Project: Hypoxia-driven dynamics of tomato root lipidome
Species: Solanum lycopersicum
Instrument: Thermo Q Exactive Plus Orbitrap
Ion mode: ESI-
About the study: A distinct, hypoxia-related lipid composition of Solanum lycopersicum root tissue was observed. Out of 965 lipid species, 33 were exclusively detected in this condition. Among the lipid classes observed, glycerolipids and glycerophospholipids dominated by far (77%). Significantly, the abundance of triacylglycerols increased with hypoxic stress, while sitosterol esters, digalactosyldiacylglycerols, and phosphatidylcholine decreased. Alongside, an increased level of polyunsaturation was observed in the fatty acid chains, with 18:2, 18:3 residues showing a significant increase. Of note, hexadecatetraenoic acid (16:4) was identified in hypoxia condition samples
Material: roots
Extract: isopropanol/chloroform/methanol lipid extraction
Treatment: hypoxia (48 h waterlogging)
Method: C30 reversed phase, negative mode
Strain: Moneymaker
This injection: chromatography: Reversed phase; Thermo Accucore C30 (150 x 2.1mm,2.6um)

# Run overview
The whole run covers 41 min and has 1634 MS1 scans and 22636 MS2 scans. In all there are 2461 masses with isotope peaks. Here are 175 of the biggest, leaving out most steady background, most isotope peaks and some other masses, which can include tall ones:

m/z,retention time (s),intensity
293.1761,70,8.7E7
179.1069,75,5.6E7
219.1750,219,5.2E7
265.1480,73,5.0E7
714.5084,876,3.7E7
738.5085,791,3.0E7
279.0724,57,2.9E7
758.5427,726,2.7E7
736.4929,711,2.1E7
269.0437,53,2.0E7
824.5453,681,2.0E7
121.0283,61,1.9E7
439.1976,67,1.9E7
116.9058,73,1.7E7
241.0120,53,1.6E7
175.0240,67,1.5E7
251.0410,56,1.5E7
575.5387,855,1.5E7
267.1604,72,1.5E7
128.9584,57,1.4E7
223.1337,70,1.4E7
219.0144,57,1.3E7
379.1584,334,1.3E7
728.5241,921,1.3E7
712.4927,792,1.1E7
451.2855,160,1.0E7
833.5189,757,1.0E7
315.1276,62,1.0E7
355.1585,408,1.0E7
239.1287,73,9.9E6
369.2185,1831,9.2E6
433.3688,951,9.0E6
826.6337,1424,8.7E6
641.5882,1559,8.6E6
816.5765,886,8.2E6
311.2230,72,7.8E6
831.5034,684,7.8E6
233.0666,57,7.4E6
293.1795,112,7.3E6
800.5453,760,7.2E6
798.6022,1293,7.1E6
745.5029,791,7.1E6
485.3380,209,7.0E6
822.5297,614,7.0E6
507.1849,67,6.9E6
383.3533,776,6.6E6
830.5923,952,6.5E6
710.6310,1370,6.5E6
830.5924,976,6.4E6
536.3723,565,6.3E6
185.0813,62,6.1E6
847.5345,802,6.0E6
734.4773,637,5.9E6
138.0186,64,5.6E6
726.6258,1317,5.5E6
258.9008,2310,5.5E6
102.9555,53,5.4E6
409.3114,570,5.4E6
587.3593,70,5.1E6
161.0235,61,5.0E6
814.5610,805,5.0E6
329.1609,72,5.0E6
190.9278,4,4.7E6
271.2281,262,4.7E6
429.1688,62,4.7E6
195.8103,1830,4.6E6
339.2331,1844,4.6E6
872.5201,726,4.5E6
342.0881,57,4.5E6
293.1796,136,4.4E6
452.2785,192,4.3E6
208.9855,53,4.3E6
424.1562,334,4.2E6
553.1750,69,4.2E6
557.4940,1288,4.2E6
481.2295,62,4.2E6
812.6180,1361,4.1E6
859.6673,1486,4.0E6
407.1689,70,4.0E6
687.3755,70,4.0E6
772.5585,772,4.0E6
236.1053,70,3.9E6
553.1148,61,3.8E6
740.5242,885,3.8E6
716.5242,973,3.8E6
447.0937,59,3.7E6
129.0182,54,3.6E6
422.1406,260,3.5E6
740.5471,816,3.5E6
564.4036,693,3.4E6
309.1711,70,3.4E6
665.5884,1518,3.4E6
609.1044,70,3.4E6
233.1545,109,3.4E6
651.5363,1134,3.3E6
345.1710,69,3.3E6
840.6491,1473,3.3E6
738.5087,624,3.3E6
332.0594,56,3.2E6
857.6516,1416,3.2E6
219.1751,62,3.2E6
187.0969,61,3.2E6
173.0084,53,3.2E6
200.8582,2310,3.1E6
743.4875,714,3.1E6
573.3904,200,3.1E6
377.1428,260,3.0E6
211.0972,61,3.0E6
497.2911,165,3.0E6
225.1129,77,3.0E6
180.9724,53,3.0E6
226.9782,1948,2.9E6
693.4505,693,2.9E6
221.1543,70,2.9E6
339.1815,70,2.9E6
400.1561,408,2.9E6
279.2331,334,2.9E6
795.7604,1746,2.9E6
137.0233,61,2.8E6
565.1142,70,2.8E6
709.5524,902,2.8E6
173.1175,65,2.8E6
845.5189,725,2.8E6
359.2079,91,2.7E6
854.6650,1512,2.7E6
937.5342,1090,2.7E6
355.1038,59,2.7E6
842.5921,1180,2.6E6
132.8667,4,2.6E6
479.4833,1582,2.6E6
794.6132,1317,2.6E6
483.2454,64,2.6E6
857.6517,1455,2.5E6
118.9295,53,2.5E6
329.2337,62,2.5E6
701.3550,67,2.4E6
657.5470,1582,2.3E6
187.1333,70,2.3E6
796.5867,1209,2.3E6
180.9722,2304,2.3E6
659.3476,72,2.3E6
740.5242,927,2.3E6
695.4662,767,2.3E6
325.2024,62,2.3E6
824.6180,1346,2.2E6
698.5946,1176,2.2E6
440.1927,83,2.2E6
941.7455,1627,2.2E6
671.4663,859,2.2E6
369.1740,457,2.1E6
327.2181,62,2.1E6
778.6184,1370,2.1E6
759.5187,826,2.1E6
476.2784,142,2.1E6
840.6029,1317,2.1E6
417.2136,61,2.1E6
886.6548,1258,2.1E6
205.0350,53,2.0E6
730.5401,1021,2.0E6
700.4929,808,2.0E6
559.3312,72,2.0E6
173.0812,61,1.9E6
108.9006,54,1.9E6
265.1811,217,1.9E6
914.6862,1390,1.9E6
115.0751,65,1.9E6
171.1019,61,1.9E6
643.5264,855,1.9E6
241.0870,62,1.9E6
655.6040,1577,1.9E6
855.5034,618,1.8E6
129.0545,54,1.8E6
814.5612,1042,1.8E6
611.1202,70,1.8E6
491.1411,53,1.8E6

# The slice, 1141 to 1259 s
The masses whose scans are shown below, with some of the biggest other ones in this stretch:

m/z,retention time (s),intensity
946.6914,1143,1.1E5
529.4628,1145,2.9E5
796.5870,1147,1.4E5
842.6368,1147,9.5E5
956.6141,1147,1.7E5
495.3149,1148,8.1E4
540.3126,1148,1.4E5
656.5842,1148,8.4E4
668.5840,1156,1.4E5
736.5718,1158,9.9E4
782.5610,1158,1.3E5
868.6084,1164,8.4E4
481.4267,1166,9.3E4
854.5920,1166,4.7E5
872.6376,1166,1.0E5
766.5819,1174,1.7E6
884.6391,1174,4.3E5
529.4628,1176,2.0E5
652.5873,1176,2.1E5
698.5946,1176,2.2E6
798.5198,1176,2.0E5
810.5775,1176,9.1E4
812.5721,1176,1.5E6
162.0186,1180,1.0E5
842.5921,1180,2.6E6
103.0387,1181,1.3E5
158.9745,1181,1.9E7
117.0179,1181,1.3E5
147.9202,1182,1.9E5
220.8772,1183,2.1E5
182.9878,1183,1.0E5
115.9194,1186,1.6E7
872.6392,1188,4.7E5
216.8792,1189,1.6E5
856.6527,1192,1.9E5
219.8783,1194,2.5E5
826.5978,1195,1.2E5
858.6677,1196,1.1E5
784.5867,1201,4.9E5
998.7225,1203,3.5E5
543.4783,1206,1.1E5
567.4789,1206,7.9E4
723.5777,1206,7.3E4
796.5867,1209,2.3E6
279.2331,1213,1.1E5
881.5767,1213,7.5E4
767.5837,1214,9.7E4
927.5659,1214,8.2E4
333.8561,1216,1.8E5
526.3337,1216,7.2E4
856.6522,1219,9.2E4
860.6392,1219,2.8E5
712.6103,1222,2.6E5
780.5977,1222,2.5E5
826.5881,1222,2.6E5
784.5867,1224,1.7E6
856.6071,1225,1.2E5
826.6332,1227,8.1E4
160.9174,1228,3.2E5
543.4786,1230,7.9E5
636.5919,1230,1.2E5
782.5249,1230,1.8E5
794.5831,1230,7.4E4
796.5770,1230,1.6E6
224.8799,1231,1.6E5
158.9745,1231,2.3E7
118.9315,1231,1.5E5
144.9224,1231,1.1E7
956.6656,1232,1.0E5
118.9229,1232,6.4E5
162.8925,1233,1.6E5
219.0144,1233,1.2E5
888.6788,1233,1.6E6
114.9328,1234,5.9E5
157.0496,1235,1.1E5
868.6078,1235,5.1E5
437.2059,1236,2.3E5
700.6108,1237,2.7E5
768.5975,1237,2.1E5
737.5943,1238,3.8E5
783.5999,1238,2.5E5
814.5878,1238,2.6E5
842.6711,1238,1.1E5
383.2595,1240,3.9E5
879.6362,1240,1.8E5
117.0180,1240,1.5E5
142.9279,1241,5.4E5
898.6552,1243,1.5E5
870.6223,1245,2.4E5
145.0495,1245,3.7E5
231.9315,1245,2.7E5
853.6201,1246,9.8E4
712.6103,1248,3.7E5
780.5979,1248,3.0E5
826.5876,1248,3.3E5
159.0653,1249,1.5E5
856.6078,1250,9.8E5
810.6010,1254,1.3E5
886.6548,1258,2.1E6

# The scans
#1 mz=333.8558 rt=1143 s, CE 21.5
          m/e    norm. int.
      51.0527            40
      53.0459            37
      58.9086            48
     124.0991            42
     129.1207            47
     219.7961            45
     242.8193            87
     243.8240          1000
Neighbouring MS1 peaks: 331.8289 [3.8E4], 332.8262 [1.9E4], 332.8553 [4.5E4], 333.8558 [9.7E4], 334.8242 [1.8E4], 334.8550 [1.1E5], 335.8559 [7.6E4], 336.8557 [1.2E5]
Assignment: Likely inorganic or metal-containing ion.

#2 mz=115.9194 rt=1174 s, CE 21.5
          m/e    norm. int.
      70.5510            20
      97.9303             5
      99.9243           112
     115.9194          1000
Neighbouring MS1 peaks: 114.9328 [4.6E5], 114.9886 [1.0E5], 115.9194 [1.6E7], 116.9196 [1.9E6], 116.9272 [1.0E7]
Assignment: Likely inorganic or metal-containing ion. A better scan would help confirm this.

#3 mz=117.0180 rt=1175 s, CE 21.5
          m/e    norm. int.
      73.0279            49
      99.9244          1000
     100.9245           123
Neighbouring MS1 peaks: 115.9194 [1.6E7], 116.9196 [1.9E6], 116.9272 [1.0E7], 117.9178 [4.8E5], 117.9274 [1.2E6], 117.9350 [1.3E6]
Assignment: Likely inorganic or metal-containing ion. A better scan would help confirm this. The spectrum may be mixed.

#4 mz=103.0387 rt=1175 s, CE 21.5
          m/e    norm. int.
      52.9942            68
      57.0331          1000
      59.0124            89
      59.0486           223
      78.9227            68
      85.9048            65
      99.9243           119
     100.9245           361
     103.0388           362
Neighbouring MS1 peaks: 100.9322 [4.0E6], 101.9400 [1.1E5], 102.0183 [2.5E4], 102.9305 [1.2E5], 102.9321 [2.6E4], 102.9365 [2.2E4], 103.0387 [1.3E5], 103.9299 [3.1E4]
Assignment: Mass differences fit CH2O2 to 57.0331. The spectrum may be mixed.

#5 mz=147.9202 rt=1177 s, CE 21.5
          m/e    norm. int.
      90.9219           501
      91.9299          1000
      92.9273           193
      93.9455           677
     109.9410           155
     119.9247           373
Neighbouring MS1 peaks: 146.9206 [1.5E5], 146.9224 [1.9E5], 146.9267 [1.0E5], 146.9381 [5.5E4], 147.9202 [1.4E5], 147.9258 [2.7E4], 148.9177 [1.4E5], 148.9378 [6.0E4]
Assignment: Likely inorganic or metal-containing ion.

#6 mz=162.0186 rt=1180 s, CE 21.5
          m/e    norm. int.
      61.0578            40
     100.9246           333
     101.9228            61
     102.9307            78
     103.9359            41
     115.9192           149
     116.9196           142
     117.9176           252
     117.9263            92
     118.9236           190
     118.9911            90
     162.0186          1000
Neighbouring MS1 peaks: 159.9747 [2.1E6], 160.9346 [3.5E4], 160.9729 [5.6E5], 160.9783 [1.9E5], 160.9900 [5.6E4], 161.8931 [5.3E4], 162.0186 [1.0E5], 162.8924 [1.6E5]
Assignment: Likely inorganic or metal-containing ion.

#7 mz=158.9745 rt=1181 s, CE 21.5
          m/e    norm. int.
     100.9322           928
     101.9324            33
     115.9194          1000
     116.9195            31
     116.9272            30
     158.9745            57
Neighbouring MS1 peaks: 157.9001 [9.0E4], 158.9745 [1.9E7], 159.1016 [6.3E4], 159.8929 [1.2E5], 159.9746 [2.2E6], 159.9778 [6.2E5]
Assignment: Likely inorganic or metal-containing ion.

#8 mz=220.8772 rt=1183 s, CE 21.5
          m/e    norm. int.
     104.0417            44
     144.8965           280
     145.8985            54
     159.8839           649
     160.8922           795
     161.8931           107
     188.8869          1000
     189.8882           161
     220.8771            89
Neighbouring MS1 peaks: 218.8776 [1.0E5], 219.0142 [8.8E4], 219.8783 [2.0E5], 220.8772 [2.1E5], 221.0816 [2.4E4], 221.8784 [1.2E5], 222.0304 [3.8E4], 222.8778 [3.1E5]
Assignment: Likely inorganic or metal-containing ion.

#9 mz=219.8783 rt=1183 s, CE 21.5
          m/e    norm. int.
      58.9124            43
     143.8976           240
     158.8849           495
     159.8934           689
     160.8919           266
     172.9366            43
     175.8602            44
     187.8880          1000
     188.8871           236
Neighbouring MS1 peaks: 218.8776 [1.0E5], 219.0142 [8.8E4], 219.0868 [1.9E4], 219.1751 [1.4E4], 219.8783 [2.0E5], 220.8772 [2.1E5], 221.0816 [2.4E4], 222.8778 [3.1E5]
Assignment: Likely inorganic or metal-containing ion.

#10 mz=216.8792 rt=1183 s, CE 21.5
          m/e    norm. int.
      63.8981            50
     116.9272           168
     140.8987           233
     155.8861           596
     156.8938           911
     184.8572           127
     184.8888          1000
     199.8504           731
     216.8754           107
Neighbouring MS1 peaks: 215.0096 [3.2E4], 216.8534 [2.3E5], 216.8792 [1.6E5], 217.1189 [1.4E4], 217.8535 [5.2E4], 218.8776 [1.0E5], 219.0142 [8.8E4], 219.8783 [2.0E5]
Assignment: Likely inorganic or metal-containing ion. The spectrum may be mixed.

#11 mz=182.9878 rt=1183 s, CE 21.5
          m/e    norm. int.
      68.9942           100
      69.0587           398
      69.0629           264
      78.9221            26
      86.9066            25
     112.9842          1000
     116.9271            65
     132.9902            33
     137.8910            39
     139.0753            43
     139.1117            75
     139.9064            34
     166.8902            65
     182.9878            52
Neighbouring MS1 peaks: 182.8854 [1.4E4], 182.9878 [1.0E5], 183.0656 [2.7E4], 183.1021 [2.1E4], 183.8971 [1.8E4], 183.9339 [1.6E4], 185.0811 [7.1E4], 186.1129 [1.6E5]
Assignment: Likely inorganic or metal-containing ion. A better scan would help confirm this.

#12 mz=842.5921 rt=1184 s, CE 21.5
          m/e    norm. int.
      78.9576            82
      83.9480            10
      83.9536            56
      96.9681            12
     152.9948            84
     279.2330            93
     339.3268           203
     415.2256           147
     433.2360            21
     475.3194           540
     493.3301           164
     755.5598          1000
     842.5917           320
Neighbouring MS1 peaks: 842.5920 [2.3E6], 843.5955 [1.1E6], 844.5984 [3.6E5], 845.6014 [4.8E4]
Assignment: Lipid: PS 18:2_22:0 (C46H86NO10P, [M-H]-). Chain lengths come from the fragments; sn-positions and double-bond positions are open.
Assigned peaks: 279.2330 C18H31O2- | 339.3268 C22H43O2- | 415.2256 C21H36O6P- | 475.3194 C25H48O6P- | 493.3301 C25H50O7P- | 755.5598 C43H80O8P- (C3H5NO2 lost) | 842.5917 C46H85NO10P- (precursor)

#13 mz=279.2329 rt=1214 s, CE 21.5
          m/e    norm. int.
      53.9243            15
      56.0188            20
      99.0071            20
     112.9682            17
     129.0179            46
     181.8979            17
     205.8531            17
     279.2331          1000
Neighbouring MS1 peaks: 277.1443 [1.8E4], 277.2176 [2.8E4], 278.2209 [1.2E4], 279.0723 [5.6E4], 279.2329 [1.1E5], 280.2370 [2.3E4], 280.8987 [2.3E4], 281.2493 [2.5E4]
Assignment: Composition C18H31O2-; not identified further. May be an in-source fragment.

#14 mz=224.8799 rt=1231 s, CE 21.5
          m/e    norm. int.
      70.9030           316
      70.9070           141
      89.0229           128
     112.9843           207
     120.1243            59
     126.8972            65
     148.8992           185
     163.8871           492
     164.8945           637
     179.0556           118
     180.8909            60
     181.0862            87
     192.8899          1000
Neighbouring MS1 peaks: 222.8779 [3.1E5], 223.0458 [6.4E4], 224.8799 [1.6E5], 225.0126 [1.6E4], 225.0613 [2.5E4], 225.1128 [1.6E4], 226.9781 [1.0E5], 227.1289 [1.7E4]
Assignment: Likely inorganic or metal-containing ion.

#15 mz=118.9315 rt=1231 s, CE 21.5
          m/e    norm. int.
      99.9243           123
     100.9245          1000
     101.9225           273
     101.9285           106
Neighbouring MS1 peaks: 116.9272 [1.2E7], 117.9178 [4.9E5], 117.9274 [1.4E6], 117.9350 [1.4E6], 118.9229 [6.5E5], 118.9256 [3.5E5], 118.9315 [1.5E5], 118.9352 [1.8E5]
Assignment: Likely inorganic or metal-containing ion. The spectrum may be mixed.

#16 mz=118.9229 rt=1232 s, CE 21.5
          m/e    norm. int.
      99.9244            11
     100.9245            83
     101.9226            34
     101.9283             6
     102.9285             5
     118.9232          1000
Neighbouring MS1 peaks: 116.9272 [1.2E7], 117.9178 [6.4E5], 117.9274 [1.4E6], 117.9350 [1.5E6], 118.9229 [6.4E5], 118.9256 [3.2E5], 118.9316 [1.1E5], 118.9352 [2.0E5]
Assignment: Likely inorganic or metal-containing ion. The spectrum may be mixed.

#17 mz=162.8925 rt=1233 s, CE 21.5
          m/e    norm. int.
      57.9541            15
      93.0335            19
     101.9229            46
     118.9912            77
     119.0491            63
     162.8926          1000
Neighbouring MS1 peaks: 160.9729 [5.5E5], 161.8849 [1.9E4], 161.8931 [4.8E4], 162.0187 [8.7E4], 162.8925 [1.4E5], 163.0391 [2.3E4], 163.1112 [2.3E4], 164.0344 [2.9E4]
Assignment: Likely inorganic or metal-containing ion. A better scan would help confirm this.

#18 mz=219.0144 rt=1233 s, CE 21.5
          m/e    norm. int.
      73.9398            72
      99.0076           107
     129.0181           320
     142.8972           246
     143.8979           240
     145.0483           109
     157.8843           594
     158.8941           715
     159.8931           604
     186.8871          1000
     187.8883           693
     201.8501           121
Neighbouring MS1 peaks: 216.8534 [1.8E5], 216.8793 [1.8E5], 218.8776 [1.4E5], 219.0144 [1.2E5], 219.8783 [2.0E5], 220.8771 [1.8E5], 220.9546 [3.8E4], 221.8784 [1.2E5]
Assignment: Likely inorganic or metal-containing ion. The spectrum may be mixed.

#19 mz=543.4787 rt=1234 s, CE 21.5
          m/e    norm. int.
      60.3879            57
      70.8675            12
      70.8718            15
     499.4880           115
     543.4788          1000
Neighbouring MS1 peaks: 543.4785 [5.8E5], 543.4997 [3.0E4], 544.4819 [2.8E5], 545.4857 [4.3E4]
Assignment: Composition C36H63O3-; not identified further. A better scan would help confirm this.
Assigned peaks: 499.4880 C35H63O- (CO2 lost) | 543.4788 C36H63O3- (precursor)

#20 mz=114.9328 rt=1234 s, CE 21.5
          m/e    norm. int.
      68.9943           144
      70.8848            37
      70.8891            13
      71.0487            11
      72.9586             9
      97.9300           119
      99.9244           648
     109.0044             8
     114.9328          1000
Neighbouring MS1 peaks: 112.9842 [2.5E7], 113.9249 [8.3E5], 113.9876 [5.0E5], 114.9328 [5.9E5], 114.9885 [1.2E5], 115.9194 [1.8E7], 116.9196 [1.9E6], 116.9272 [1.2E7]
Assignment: Likely inorganic or metal-containing ion. A better scan would help confirm this.

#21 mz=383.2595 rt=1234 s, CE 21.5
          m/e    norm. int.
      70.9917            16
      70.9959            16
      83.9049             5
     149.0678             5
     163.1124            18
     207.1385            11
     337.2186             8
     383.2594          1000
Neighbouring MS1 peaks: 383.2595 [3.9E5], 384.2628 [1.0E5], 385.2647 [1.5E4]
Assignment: Ion C25H35O3-, likely [M-H]- of C25H36O3; structure open.

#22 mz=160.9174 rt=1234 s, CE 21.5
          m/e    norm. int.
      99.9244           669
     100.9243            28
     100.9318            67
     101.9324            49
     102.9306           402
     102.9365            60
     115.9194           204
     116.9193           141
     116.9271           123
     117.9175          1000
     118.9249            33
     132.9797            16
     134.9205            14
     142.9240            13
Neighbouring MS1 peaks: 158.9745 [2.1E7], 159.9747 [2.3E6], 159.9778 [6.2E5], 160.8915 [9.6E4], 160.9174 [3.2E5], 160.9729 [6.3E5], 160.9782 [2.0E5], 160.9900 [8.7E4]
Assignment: Likely inorganic or metal-containing ion. The spectrum may be mixed.

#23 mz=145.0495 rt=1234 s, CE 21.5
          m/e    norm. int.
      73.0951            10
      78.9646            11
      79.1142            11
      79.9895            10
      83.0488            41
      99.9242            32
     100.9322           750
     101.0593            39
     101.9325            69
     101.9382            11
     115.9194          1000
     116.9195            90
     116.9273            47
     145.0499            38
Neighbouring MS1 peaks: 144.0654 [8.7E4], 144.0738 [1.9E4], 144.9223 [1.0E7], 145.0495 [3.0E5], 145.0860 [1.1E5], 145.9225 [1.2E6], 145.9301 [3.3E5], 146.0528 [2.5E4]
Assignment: Likely inorganic or metal-containing ion. The spectrum may be mixed.

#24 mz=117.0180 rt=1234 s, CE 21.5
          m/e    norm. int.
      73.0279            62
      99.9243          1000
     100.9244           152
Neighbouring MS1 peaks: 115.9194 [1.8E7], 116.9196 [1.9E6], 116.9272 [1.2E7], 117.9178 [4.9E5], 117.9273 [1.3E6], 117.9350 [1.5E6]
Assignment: Likely inorganic or metal-containing ion. The spectrum may be mixed.

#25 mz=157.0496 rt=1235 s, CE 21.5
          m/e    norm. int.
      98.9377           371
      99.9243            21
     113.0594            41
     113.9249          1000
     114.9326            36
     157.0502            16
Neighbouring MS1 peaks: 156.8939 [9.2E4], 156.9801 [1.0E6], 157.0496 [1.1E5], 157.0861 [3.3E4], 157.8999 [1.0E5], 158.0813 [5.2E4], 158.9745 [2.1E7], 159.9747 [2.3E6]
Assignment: Likely inorganic or metal-containing ion. The spectrum may be mixed.

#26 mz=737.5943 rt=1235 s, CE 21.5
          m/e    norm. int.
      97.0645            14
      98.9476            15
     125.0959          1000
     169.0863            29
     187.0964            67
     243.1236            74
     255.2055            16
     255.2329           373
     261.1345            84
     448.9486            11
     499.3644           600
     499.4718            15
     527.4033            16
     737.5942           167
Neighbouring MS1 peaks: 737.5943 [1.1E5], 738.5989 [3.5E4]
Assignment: Composition C44H81O8-; not identified further.

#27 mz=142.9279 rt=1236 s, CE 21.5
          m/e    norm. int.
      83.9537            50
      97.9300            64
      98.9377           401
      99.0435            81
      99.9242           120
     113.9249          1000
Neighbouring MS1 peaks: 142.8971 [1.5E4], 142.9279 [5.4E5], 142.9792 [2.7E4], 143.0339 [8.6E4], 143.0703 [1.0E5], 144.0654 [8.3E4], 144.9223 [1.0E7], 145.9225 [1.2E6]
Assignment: Likely inorganic or metal-containing ion.

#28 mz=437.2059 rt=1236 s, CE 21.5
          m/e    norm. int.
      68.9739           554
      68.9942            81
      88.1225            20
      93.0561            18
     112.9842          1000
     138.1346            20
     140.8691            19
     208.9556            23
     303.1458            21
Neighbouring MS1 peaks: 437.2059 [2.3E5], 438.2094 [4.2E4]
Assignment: Tentative composition C23H30N2NaO5-. This ion alone may not settle the call.

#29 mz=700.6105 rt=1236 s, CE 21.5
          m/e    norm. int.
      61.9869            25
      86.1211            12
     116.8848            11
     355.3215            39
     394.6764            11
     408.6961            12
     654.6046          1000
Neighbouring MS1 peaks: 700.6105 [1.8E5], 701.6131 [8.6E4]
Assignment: Tentative composition C41H82NO7-. Likely class: Sphingolipids.
Assigned peaks: 654.6046 C40H80NO5- (CH2O2 lost)

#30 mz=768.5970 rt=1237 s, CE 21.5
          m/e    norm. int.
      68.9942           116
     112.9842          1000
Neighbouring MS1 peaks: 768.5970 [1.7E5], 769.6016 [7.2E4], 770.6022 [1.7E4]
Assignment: Tentative composition C42H83NNaO9-. This ion alone may not settle the call.

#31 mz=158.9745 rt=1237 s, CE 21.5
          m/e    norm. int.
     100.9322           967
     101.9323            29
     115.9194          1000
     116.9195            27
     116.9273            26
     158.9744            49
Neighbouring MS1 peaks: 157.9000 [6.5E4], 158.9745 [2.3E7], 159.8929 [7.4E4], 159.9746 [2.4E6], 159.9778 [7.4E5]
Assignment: Likely inorganic or metal-containing ion.

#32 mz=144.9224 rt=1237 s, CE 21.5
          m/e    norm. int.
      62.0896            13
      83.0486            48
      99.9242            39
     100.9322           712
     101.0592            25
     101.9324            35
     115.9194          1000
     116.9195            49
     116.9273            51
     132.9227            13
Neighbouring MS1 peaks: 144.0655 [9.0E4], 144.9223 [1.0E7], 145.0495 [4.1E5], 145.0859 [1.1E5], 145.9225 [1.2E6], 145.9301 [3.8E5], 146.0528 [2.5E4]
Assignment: Likely inorganic or metal-containing ion.

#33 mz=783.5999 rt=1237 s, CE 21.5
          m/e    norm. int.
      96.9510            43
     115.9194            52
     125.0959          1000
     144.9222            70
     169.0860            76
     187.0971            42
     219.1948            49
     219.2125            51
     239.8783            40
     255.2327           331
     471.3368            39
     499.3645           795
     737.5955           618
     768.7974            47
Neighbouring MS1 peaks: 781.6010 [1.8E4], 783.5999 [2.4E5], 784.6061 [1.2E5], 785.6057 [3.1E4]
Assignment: Tentative composition C45H83O10-. Likely class: Glycerolipids. This ion alone may not settle the call.
Assigned peaks: 187.0971 C9H15O4- | 219.2125 C16H27- | 255.2327 C16H31O2- | 499.3645 C28H51O7- | 737.5955 C44H81O8- (CH2O2 lost)

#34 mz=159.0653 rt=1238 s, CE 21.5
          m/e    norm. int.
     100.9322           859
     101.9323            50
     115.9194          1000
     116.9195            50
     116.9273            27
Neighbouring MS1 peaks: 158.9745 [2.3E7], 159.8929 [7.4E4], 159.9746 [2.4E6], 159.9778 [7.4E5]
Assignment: Likely inorganic or metal-containing ion. The spectrum may be mixed.

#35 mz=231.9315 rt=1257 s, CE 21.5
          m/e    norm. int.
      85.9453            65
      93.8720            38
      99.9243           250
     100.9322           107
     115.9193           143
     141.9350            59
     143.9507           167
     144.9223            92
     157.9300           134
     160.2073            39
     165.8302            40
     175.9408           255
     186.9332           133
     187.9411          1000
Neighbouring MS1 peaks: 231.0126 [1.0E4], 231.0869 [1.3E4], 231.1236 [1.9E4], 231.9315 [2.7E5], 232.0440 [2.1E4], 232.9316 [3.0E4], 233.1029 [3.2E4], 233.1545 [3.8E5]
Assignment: Likely inorganic or metal-containing ion.

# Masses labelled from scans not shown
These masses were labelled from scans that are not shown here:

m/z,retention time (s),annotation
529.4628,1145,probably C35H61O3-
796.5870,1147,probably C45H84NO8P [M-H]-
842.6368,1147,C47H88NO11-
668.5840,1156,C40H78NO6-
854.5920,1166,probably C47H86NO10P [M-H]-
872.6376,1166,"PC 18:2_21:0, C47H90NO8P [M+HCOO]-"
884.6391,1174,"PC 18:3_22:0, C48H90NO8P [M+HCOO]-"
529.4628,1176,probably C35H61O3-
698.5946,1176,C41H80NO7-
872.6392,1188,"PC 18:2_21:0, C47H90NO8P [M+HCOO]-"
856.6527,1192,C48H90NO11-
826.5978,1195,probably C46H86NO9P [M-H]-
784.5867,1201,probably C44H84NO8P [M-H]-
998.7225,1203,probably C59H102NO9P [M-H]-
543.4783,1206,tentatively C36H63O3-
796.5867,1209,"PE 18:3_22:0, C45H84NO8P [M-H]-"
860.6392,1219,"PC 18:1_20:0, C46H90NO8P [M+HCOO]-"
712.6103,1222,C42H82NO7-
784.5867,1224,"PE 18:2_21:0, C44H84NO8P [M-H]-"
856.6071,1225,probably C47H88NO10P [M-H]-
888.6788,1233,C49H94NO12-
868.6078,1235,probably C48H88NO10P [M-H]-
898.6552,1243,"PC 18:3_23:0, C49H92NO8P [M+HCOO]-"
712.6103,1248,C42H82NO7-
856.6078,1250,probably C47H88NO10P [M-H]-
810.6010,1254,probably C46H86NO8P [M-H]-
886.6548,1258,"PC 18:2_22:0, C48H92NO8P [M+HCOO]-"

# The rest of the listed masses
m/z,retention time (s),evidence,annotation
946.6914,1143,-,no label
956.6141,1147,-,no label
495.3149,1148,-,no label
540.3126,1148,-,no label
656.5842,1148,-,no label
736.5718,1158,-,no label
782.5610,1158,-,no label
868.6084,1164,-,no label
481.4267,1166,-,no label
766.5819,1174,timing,probably [M+HCOO+HCOONa]- of the molecule that gives 698.5946 (C40H79NO5)
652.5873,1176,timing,probably [M-H]- of the molecule that gives 698.5946 (C40H79NO5)
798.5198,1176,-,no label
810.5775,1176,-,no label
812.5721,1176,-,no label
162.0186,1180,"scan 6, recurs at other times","probably an inorganic or metal-containing ion (perhaps background, or a peak's tail)"
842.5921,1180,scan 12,"PS 18:2_22:0, C46H86NO10P [M-H]-"
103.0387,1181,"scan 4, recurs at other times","no label (perhaps background, or a peak's tail)"
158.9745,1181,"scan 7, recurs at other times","probably an inorganic or metal-containing ion (perhaps background, or a peak's tail)"
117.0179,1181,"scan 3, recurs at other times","probably an inorganic or metal-containing ion (perhaps background, or a peak's tail)"
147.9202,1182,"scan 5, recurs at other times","probably an inorganic or metal-containing ion (perhaps background, or a peak's tail)"
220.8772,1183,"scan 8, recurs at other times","probably an inorganic or metal-containing ion (perhaps background, or a peak's tail)"
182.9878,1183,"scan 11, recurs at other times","probably an inorganic or metal-containing ion (perhaps background, or a peak's tail)"
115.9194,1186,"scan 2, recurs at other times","probably an inorganic or metal-containing ion (perhaps background, or a peak's tail)"
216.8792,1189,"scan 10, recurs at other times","probably an inorganic or metal-containing ion (perhaps background, or a peak's tail)"
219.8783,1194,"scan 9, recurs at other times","probably an inorganic or metal-containing ion (perhaps background, or a peak's tail)"
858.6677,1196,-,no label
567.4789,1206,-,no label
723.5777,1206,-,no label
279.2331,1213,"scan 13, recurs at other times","probably C18H31O2- (perhaps background, or a peak's tail)"
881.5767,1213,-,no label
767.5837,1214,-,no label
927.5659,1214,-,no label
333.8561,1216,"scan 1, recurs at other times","probably an inorganic or metal-containing ion (perhaps background, or a peak's tail)"
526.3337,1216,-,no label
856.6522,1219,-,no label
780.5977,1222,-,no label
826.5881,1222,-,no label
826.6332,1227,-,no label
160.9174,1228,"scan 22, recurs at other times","probably an inorganic or metal-containing ion (perhaps background, or a peak's tail)"
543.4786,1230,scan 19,probably C36H63O3-
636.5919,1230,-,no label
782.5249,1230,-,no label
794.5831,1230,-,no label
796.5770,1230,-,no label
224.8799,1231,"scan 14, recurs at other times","probably an inorganic or metal-containing ion (perhaps background, or a peak's tail)"
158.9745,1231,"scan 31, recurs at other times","probably an inorganic or metal-containing ion (perhaps background, or a peak's tail)"
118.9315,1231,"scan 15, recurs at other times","probably an inorganic or metal-containing ion (perhaps background, or a peak's tail)"
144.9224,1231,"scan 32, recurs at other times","probably an inorganic or metal-containing ion (perhaps background, or a peak's tail)"
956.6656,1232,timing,probably [M+HCOO+HCOONa]- of the molecule that gives 888.6788 (C48H93NO10)
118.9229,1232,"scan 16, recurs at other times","probably an inorganic or metal-containing ion (perhaps background, or a peak's tail)"
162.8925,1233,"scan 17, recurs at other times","probably an inorganic or metal-containing ion (perhaps background, or a peak's tail)"
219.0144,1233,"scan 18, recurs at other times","probably an inorganic or metal-containing ion (perhaps background, or a peak's tail)"
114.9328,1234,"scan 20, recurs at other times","probably an inorganic or metal-containing ion (perhaps background, or a peak's tail)"
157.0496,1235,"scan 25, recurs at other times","probably an inorganic or metal-containing ion (perhaps background, or a peak's tail)"
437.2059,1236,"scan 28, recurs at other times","tentatively C23H30N2NaO5- (perhaps background, or a peak's tail)"
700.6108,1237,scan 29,tentatively C41H82NO7-
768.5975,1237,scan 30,tentatively C42H83NNaO9-
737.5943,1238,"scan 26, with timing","C44H81O8-, probably an in-source fragment of the molecule that gives 783.5999 (tentatively C45H83O10-)"
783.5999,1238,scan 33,tentatively C45H83O10-
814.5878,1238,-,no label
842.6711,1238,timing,probably [M-H]- of the molecule that gives 888.6788 (C48H93NO10)
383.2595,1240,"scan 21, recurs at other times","probably C25H36O3 [M-H]- (perhaps background, or a peak's tail)"
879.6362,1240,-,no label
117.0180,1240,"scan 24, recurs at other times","probably an inorganic or metal-containing ion (perhaps background, or a peak's tail)"
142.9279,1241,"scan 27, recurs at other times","probably an inorganic or metal-containing ion (perhaps background, or a peak's tail)"
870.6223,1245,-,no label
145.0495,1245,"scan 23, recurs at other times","probably an inorganic or metal-containing ion (perhaps background, or a peak's tail)"
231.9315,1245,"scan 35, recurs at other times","probably an inorganic or metal-containing ion (perhaps background, or a peak's tail)"
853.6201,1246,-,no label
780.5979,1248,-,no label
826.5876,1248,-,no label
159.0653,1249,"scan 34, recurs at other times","probably an inorganic or metal-containing ion (perhaps background, or a peak's tail)"

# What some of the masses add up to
- At 1176 s, 3 masses probably come from one molecule, C40H79NO5: 698.5946 [M+HCOO]-, 652.5873 [M-H]- and 766.5819 [M+HCOO+HCOONa]-.
- At 1233 s, 3 masses probably come from one molecule, C48H93NO10: 888.6788 [M+HCOO]-, 842.6711 [M-H]- and 956.6656 [M+HCOO+HCOONa]-.